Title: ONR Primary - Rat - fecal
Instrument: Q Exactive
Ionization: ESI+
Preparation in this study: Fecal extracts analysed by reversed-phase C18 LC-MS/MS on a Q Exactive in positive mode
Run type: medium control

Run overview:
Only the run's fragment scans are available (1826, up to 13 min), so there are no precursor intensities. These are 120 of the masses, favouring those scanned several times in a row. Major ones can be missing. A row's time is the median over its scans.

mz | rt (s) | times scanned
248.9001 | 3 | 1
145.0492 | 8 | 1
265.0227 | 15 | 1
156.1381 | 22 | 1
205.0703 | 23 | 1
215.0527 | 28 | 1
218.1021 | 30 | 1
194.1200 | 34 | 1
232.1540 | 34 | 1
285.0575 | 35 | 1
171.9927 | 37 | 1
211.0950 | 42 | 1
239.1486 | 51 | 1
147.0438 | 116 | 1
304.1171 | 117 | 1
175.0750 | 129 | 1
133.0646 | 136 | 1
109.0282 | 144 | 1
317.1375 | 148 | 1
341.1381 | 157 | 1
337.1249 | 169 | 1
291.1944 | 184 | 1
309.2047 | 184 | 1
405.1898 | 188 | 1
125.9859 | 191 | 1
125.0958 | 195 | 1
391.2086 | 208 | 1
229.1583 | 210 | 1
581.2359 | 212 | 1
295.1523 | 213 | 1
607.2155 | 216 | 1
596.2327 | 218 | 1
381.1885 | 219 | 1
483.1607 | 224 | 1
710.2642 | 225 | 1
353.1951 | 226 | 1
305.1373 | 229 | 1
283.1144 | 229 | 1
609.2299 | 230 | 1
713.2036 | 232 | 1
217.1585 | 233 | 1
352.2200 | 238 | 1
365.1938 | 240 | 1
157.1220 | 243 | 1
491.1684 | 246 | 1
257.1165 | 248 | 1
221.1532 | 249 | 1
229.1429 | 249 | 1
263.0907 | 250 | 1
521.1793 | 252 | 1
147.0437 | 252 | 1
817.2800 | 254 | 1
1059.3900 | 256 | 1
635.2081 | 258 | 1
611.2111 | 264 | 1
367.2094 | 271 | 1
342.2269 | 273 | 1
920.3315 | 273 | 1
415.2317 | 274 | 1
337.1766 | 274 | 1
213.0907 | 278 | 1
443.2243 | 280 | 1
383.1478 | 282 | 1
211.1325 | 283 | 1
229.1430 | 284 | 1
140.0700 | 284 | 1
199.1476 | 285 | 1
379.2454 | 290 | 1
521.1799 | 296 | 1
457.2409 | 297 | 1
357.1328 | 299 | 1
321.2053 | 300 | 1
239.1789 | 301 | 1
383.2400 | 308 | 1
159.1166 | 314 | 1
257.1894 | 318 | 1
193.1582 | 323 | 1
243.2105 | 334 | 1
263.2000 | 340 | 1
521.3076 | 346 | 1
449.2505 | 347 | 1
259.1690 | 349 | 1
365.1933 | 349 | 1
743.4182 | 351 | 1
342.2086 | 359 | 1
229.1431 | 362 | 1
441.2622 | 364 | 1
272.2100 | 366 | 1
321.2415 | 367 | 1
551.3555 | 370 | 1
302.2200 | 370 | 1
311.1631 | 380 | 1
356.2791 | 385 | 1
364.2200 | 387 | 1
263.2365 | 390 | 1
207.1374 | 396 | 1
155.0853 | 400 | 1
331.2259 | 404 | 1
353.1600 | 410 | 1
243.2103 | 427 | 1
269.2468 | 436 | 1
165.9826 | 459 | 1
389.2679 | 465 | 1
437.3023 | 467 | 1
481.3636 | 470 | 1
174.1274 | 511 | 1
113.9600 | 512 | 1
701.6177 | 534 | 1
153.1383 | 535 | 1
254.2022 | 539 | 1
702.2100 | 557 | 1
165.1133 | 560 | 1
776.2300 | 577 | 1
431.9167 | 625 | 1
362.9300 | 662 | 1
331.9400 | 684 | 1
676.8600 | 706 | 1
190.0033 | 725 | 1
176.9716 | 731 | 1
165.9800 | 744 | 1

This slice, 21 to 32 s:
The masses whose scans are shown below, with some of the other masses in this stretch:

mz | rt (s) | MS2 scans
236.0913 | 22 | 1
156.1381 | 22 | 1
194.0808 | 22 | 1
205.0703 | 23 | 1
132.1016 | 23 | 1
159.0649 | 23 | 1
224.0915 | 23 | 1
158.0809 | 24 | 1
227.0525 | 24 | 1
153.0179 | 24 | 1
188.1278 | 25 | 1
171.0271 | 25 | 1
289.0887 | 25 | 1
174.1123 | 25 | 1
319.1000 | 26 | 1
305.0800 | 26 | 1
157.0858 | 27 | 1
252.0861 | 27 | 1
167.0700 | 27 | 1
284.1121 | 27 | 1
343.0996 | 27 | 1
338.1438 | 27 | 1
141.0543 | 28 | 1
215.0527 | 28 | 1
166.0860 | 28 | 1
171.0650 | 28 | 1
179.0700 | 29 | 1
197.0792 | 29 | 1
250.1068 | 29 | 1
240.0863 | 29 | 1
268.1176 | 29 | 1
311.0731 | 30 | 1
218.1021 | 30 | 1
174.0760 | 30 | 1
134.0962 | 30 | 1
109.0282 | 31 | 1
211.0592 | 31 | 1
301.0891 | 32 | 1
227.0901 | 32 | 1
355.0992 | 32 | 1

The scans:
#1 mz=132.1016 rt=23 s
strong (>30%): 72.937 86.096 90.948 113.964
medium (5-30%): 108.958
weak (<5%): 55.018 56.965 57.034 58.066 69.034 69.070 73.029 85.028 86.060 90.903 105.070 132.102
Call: Ion formula C6H14NO2+; adduct and structure open. Some main peaks are unassigned, so the spectrum may be mixed.

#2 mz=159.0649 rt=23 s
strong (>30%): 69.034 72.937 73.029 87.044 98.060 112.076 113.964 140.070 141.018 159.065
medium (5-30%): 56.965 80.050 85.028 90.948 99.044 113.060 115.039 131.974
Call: Mass differences fit CH2O2 to 113.060, C2H4O2 to 99.044. Low-mass fragments fit 115.039 C5H7O3+, 113.060 C6H9O2+, 99.044 C5H7O2+, 98.060 C5H8NO+, 87.044 C4H7O2+, 85.028 C4H5O2+, 80.050 C5H6N+, 73.029 C3H5O2+, 69.034 C4H5O+.

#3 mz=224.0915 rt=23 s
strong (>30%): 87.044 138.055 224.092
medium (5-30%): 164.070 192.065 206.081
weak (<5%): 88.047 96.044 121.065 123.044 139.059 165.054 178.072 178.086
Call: C11H14NO4+; most likely C11H13NO4 as [M+H]+. No structure assigned.
Peak assignments:
87.044 C4H7O2+
138.055 C7H8NO2+ loss of C4H6O2
164.070 C9H10NO2+ loss of C2H4O2
165.054 C9H9O3+ loss of C2H5NO
178.086 C10H12NO2+ loss of CH2O2
192.065 C10H10NO3+ loss of CH4O
206.081 C11H12NO3+ loss of H2O
224.092 C11H14NO4+ (precursor)

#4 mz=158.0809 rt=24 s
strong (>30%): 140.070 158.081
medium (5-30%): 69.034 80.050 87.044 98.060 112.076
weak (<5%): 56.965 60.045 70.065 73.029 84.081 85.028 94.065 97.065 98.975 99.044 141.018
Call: C7H12NO3+; most likely C7H11NO3 as [M+H]+. No structure assigned.
Peak assignments:
60.045 C2H6NO+ loss of C5H6O2
69.034 C4H5O+ loss of C3H7NO2
70.065 C4H8N+ loss of C3H4O3
73.029 C3H5O2+ loss of C4H7NO
80.050 C5H6N+ loss of C2H6O3
84.081 C5H10N+ loss of C2H2O3
85.028 C4H5O2+ loss of C3H7NO
87.044 C4H7O2+ loss of C3H5NO
94.065 C6H8N+ loss of CH2O2 + H2O
97.065 C6H9O+ loss of CH3NO2
98.060 C5H8NO+ loss of C2H4O2
99.044 C5H7O2+ loss of C2H5NO
112.076 C6H10NO+ loss of CH2O2
140.070 C7H10NO2+ loss of H2O
158.081 C7H12NO3+ (precursor)

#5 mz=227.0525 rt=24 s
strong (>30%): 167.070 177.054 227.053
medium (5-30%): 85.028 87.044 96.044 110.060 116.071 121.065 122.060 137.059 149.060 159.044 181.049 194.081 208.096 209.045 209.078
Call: Ion formula C8H12NaO6+; adduct and structure open. This ion alone may not settle the call.

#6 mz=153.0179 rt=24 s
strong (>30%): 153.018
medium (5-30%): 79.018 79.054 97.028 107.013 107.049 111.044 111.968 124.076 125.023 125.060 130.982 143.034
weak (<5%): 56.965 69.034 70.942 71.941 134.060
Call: Ion formula C7H5O4+; adduct and structure open.

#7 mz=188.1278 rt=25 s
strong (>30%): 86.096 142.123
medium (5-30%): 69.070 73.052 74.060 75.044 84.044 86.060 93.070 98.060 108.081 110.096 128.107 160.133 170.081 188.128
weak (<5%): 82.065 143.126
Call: Ion formula C9H18NO3+; adduct and structure open.
Peak assignments:
69.070 C5H9+
74.060 C3H8NO+
75.044 C3H7O2+
82.065 C5H8N+
84.044 C4H6NO+
86.060 C4H8NO+
86.096 C5H12N+
93.070 C7H9+
98.060 C5H8NO+ loss of C4H10O2
108.081 C7H10N+
110.096 C7H12N+ loss of C2H6O3
128.107 C7H14NO+ loss of C2H4O2
142.123 C8H16NO+ loss of CH2O2
160.133 C8H18NO2+ loss of CO
188.128 C9H18NO3+ (precursor)
Chance of each structure for C9H19NO4 [M+H-H2O]+:
CC(C)CC(NC(C)C(O)O)C(=O)O, p=0.15
CCC(C)C(NC(C)C(O)O)C(=O)O, p=0.03
not listed, p=0.82

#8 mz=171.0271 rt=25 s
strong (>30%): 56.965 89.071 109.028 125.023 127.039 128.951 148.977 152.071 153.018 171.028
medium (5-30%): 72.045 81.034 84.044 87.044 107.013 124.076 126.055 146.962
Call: Low-mass fragments fit 127.039 C6H7O3+, 125.023 C6H5O3+, 109.028 C6H5O2+, 87.044 C4H7O2+, 81.034 C5H5O+.

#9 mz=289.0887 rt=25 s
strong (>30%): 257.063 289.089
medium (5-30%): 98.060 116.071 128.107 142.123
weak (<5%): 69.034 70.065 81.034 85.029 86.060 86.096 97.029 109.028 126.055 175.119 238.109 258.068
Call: Mass differences fit CH4O to 257.063. Low-mass fragments fit 97.029 C5H5O2+, 85.029 C4H5O2+, 70.065 C4H8N+.

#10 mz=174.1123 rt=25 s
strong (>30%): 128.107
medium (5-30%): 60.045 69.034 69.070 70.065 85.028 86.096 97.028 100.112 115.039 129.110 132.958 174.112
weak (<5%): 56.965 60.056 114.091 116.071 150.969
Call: C8H16NO3+; most likely C8H15NO3 as [M+H]+. No structure assigned.
Peak assignments:
60.045 C2H6NO+
69.034 C4H5O+
69.070 C5H9+
70.065 C4H8N+
85.028 C4H5O2+ loss of C4H11NO
86.096 C5H12N+ loss of C3H4O3
97.028 C5H5O2+
100.112 C6H14N+ loss of C2H2O3
114.091 C6H12NO+ loss of C2H4O2
115.039 C5H7O3+ loss of C3H9N
116.071 C5H10NO2+ loss of C3H6O
128.107 C7H14NO+ loss of CH2O2
174.112 C8H16NO3+ (precursor)
Chance of each structure for C8H15NO3 [M+H]+:
2-[formyl(methyl)amino]-3-methylpentanoic acid, CCC(C)C(C(=O)O)N(C)C=O, p=0.09
3-methyl-2-(propanoylamino)butanoic acid, CCC(=O)NC(C(=O)O)C(C)C, p=0.05
N-Acetyl-allo-isoleucine, CCC(C)C(NC(C)=O)C(=O)O, p=0.03
not listed, p=0.83

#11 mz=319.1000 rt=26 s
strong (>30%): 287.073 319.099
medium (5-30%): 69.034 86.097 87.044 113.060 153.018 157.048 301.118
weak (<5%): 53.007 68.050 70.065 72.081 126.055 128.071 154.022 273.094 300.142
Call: Ion formula probably C11H20NaO9+. This scan alone may not settle the call.
Peak assignments:
69.034 C4H5O+
87.044 C4H7O2+
113.060 C6H9O2+
153.018 C7H5O4+
273.094 C10H18NaO7+ loss of CH2O2
287.073 C10H16NaO8+ loss of CH4O
319.099 C11H20NaO9+ (precursor)
Chance of each structure for C11H20O9 [M+Na]+:
COC1OC(COC2OC(CO)C(O)C2O)C(O)C1O, p=0.17
COC1OC(CO)C(OC2OC(CO)C(O)C2O)C1O, p=0.03
COC1OCC(O)C(O)C1OC1OCC(O)C(O)C1O, p=0.03
COC1OC(CO)C(O)C1OC1OC(CO)C(O)C1O, p=0.03
not listed, p=0.74

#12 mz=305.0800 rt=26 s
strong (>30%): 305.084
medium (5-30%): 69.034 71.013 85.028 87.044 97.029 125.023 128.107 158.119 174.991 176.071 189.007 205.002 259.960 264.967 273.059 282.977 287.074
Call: Low-mass fragments fit 128.107 C7H14NO+, 125.023 C6H5O3+, 97.029 C5H5O2+, 87.044 C4H7O2+, 85.028 C4H5O2+, 71.013 C3H3O2+, 69.034 C4H5O+.

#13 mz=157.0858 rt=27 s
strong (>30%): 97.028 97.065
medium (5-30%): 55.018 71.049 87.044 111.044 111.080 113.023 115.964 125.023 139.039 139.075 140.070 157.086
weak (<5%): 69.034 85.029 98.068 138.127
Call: Ion formula C8H13O3+; adduct and structure open. This scan alone may not settle the call.
Peak assignments:
55.018 C3H3O+
69.034 C4H5O+ loss of C4H8O2
71.049 C4H7O+ loss of C4H6O2
87.044 C4H7O2+ loss of C4H6O
97.028 C5H5O2+ loss of C3H8O
97.065 C6H9O+ loss of C2H4O2
111.044 C6H7O2+ loss of C2H6O
111.080 C7H11O+ loss of CH2O2
113.023 C5H5O3+ loss of C3H8
139.075 C8H11O2+ loss of H2O
157.086 C8H13O3+ (precursor)

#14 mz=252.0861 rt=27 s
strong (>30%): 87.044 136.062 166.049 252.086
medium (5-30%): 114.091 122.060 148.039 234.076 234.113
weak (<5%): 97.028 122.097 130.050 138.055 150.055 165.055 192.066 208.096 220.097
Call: Ion formula C12H14NO5+; adduct and structure open.
Peak assignments:
87.044 C4H7O2+
122.060 C7H8NO+
148.039 C8H6NO2+
150.055 C8H8NO2+
166.049 C8H8NO3+ loss of C4H6O2
192.066 C10H10NO3+ loss of C2H4O2
234.076 C12H12NO4+ loss of H2O
252.086 C12H14NO5+ (precursor)

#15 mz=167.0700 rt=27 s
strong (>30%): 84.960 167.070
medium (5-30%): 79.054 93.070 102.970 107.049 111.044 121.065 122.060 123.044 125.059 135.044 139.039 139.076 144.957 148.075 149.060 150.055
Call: Mass differences fit CH4O to 135.044, C2H2O to 125.059, CH2O2 to 121.065, C2H4O2 to 107.049. Low-mass fragments fit 139.039 C7H7O3+, 125.059 C7H9O2+, 123.044 C7H7O2+, 122.060 C7H8NO+, 121.065 C8H9O+, 111.044 C6H7O2+, 107.049 C7H7O+, 93.070 C7H9+, 79.054 C6H7+.

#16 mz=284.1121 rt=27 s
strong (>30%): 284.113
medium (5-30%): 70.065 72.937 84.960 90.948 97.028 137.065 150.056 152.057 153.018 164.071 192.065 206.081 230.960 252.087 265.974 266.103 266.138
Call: Ion formula probably C13H18NO6+.
Peak assignments:
70.065 C4H8N+
97.028 C5H5O2+
150.056 C8H8NO2+
153.018 C7H5O4+
164.071 C9H10NO2+
192.065 C10H10NO3+ loss of C3H8O3
206.081 C11H12NO3+ loss of C2H6O3
252.087 C12H14NO5+ loss of CH4O
266.103 C13H16NO5+ loss of H2O
284.113 C13H18NO6+ (precursor)

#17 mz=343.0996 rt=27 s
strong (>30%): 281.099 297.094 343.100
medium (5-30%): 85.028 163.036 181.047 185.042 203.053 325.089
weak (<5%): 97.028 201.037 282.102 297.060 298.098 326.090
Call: C13H20NaO9+; most likely C13H20O9 as [M+Na]+. No structure assigned.
Peak assignments:
85.028 C4H5O2+
163.036 C7H8NaO3+
181.047 C7H10NaO4+
185.042 C6H10NaO5+
201.037 C6H10NaO6+
203.053 C6H12NaO6+
281.099 C12H18NaO6+ loss of CH2O3
297.094 C12H18NaO7+ loss of CH2O2
325.089 C13H18NaO8+ loss of H2O
343.100 C13H20NaO9+ (precursor)

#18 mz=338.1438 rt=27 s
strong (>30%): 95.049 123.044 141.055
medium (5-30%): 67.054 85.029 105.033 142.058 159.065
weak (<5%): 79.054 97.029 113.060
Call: Elutes with scan 17, and together they fit one molecule, C13H20O9, as [M+Na]+ there and [M+NH4]+ here. That would make the ion C13H24NO9+.
Peak assignments:
67.054 C5H7+
79.054 C6H7+
85.029 C4H5O2+
95.049 C6H7O+
105.033 C7H5O+
123.044 C7H7O2+
141.055 C7H9O3+
159.065 C7H11O4+

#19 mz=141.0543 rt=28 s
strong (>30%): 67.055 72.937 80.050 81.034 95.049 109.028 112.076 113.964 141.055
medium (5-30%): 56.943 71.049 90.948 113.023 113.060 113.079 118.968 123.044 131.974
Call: Ion formula C7H9O3+; adduct and structure open.
Peak assignments:
67.055 C5H7+ loss of C2H2O3
71.049 C4H7O+ loss of C3H2O2
81.034 C5H5O+ loss of C2H4O2
95.049 C6H7O+ loss of CH2O2
109.028 C6H5O2+ loss of CH4O
113.023 C5H5O3+ loss of C2H4
113.060 C6H9O2+ loss of CO
123.044 C7H7O2+ loss of H2O
141.055 C7H9O3+ (precursor)

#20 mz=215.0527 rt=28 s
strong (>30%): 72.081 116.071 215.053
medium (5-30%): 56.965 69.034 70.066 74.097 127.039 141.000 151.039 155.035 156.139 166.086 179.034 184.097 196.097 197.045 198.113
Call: Low-mass fragments fit 69.034 C4H5O+.

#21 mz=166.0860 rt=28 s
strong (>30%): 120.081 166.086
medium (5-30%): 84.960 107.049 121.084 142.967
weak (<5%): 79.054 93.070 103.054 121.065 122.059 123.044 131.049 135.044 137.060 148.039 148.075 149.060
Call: Ion formula C9H12NO2+; adduct and structure open.
Peak assignments:
103.054 C8H7+ loss of CH5NO2
107.049 C7H7O+ loss of C2H5NO
120.081 C8H10N+ loss of CH2O2
121.065 C8H9O+ loss of CH3NO
166.086 C9H12NO2+ (precursor)

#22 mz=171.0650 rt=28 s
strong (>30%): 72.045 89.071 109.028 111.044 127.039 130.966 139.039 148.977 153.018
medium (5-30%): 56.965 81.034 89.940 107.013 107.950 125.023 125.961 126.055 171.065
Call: C8H11O4+; most likely C8H10O4 as [M+H]+. No structure assigned.

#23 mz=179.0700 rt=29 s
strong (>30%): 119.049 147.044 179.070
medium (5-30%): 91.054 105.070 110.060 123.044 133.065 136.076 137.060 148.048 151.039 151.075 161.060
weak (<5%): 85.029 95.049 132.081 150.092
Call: [M+H]+ of C10H10O3; probably Methyl 4-hydroxycinnamate, COC(=O)C=Cc1ccc(O)cc1 or a near isomer.
Peak assignments:
85.029 C4H5O2+ loss of C6H6O
91.054 C7H7+ loss of C3H4O3
95.049 C6H7O+ loss of C4H4O2
105.070 C8H9+ loss of C2H2O3
119.049 C8H7O+ loss of C2H4O2
123.044 C7H7O2+ loss of C3H4O
133.065 C9H9O+ loss of CH2O2
137.060 C8H9O2+ loss of C2H2O
147.044 C9H7O2+ loss of CH4O
151.039 C8H7O3+ loss of C2H4
151.075 C9H11O2+ loss of CO
161.060 C10H9O2+ loss of H2O
179.070 C10H11O3+ (precursor)
Chance of each structure for C10H10O3 [M+H]+:
Methyl 4-hydroxycinnamate, COC(=O)C=Cc1ccc(O)cc1, p=0.31
methyl (2E)-3-(3-hydroxyphenyl)acrylate, COC(=O)C=Cc1cccc(O)c1, p=0.04
not listed, p=0.65

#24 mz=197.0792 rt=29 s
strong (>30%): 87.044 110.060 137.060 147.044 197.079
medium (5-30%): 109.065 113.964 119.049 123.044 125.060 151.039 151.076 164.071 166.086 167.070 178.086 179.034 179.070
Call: Low-mass fragments fit 167.070 C9H11O3+, 151.076 C9H11O2+, 137.060 C8H9O2+, 125.060 C7H9O2+, 123.044 C7H7O2+, 109.065 C7H9O+, 87.044 C4H7O2+.

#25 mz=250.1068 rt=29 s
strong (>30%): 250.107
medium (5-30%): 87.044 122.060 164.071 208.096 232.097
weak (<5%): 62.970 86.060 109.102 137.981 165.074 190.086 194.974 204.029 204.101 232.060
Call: Ion formula C13H16NO4+; adduct and structure open.
Peak assignments:
86.060 C4H8NO+
87.044 C4H7O2+
122.060 C7H8NO+
164.071 C9H10NO2+ loss of C4H6O2
190.086 C11H12NO2+ loss of C2H4O2
208.096 C11H14NO3+ loss of C2H2O
232.097 C13H14NO3+ loss of H2O
250.107 C13H16NO4+ (precursor)

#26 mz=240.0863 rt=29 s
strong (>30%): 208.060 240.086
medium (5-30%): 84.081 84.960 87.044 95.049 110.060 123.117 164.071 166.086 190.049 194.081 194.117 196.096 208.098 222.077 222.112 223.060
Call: C11H14NO5+; most likely C11H13NO5 as [M+H]+. No structure assigned.
Peak assignments:
84.081 C5H10N+
87.044 C4H7O2+
95.049 C6H7O+
110.060 C6H8NO+
164.071 C9H10NO2+ loss of C2H4O3
166.086 C9H12NO2+ loss of C2H2O3
190.049 C10H8NO3+
194.081 C10H12NO3+ loss of CH2O2
196.096 C10H14NO3+ loss of CO2
208.060 C10H10NO4+ loss of CH4O
222.077 C11H12NO4+ loss of H2O
223.060 C11H11O5+ loss of NH3
240.086 C11H14NO5+ (precursor)
Chance of each structure for C11H13NO5 [M+H]+:
monocillinol A, C=C1OC2CC(C(=O)OC)=CC(O)C2NC1=O, p=0.20
not listed, p=0.80

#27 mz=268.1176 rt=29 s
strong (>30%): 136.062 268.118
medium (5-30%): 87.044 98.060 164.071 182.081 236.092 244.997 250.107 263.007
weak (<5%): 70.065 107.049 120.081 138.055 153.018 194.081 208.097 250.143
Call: Ion formula probably C13H18NO5+.

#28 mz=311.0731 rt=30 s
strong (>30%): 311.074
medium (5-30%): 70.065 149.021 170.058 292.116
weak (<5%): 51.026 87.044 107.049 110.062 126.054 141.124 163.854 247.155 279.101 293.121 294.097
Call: Mass differences fit C6H10O5 to 149.021. Low-mass fragments fit 107.049 C7H7O+, 87.044 C4H7O2+, 70.065 C4H8N+. Commonly read as 70.065 (proline immonium), though other structures fit.

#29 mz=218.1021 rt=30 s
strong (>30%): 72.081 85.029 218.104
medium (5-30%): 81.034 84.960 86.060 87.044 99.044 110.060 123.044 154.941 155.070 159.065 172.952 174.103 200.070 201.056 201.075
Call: Ion formula C9H16NO5+; adduct and structure open.
Peak assignments:
72.081 C4H10N+
81.034 C5H5O+
85.029 C4H5O2+
86.060 C4H8NO+
87.044 C4H7O2+
99.044 C5H7O2+
110.060 C6H8NO+
123.044 C7H7O2+
155.070 C8H11O3+ loss of CH5NO2
159.065 C7H11O4+ loss of C2H5NO
201.075 C9H13O5+ loss of NH3
218.104 C9H16NO5+ (precursor)

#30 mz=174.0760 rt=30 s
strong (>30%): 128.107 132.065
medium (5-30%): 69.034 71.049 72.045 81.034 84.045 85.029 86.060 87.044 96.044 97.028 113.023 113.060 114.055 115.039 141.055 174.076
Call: Ion formula probably C7H12NO4+.
Peak assignments:
69.034 C4H5O+
71.049 C4H7O+
72.045 C3H6NO+
81.034 C5H5O+ loss of C2H7NO3
84.045 C4H6NO+ loss of C3H6O3
85.029 C4H5O2+ loss of C3H7NO2
86.060 C4H8NO+ loss of C3H4O3
87.044 C4H7O2+ loss of C3H5NO2
96.044 C5H6NO+ loss of C2H6O3
97.028 C5H5O2+ loss of C2H7NO2
113.023 C5H5O3+ loss of C2H7NO
113.060 C6H9O2+ loss of CH3NO2
114.055 C5H8NO2+ loss of C2H4O2
115.039 C5H7O3+ loss of C2H5NO
132.065 C5H10NO3+ loss of C2H2O
174.076 C7H12NO4+ (precursor)

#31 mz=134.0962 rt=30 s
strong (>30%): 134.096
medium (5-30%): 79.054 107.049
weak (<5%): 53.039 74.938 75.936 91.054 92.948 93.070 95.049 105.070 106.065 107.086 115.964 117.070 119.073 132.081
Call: Ion formula C9H12N+; adduct and structure open.
Peak assignments:
53.039 C4H5+ loss of C5H7N
79.054 C6H7+ loss of C3H5N
91.054 C7H7+ loss of C2H5N
93.070 C7H9+ loss of C2H3N
105.070 C8H9+ loss of CH3N
106.065 C7H8N+ loss of C2H4
107.086 C8H11+ loss of HCN
117.070 C9H9+ loss of NH3
119.073 C8H9N+•
134.096 C9H12N+ (precursor)

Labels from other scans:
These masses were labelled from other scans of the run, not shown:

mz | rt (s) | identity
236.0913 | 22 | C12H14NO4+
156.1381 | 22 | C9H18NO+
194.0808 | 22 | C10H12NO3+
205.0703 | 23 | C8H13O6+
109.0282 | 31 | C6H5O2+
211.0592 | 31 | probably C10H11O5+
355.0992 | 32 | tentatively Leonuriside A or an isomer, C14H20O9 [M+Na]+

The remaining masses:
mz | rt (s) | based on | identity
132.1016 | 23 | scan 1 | probably C6H14NO2+ (the spectrum may be mixed)
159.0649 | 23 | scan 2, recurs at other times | no label (perhaps background, or a peak's tail)
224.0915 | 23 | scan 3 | probably C11H13NO4 [M+H]+
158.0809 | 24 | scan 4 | probably C7H11NO3 [M+H]+
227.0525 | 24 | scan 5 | probably C8H12NaO6+
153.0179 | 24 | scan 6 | probably C7H5O4+
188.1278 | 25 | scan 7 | C9H18NO3+
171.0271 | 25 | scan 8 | no label
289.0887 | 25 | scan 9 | no label
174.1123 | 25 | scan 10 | probably C8H15NO3 [M+H]+
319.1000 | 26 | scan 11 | tentatively C11H20NaO9+
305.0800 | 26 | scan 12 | no label
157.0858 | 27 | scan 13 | probably C8H13O3+
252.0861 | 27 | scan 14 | C12H14NO5+
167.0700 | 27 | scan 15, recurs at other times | no label (perhaps background, or a peak's tail)
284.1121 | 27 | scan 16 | tentatively C13H18NO6+
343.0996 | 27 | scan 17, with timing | probably [M+Na]+ of the molecule that gives 338.1438 (C13H20O9)
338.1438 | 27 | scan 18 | probably C13H20O9 [M+NH4]+
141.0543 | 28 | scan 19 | C7H9O3+
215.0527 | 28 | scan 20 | no label
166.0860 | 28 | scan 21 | C9H12NO2+
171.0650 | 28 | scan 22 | probably C8H10O4 [M+H]+
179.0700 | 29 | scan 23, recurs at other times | likely Methyl 4-hydroxycinnamate or an isomer, C10H10O3 [M+H]+ (perhaps background, or a peak's tail)
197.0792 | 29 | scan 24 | no label
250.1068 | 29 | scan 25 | C13H16NO4+
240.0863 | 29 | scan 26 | probably C11H13NO5 [M+H]+
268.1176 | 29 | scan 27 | tentatively C13H18NO5+
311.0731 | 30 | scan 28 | no label
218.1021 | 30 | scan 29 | C9H16NO5+
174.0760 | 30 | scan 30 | tentatively C7H12NO4+
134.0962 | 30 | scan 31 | C9H12N+
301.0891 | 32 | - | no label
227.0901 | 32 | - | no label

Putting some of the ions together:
- At 27 s, 2 masses probably come from one molecule, C13H20O9: 338.1438 [M+NH4]+ and 343.0996 [M+Na]+.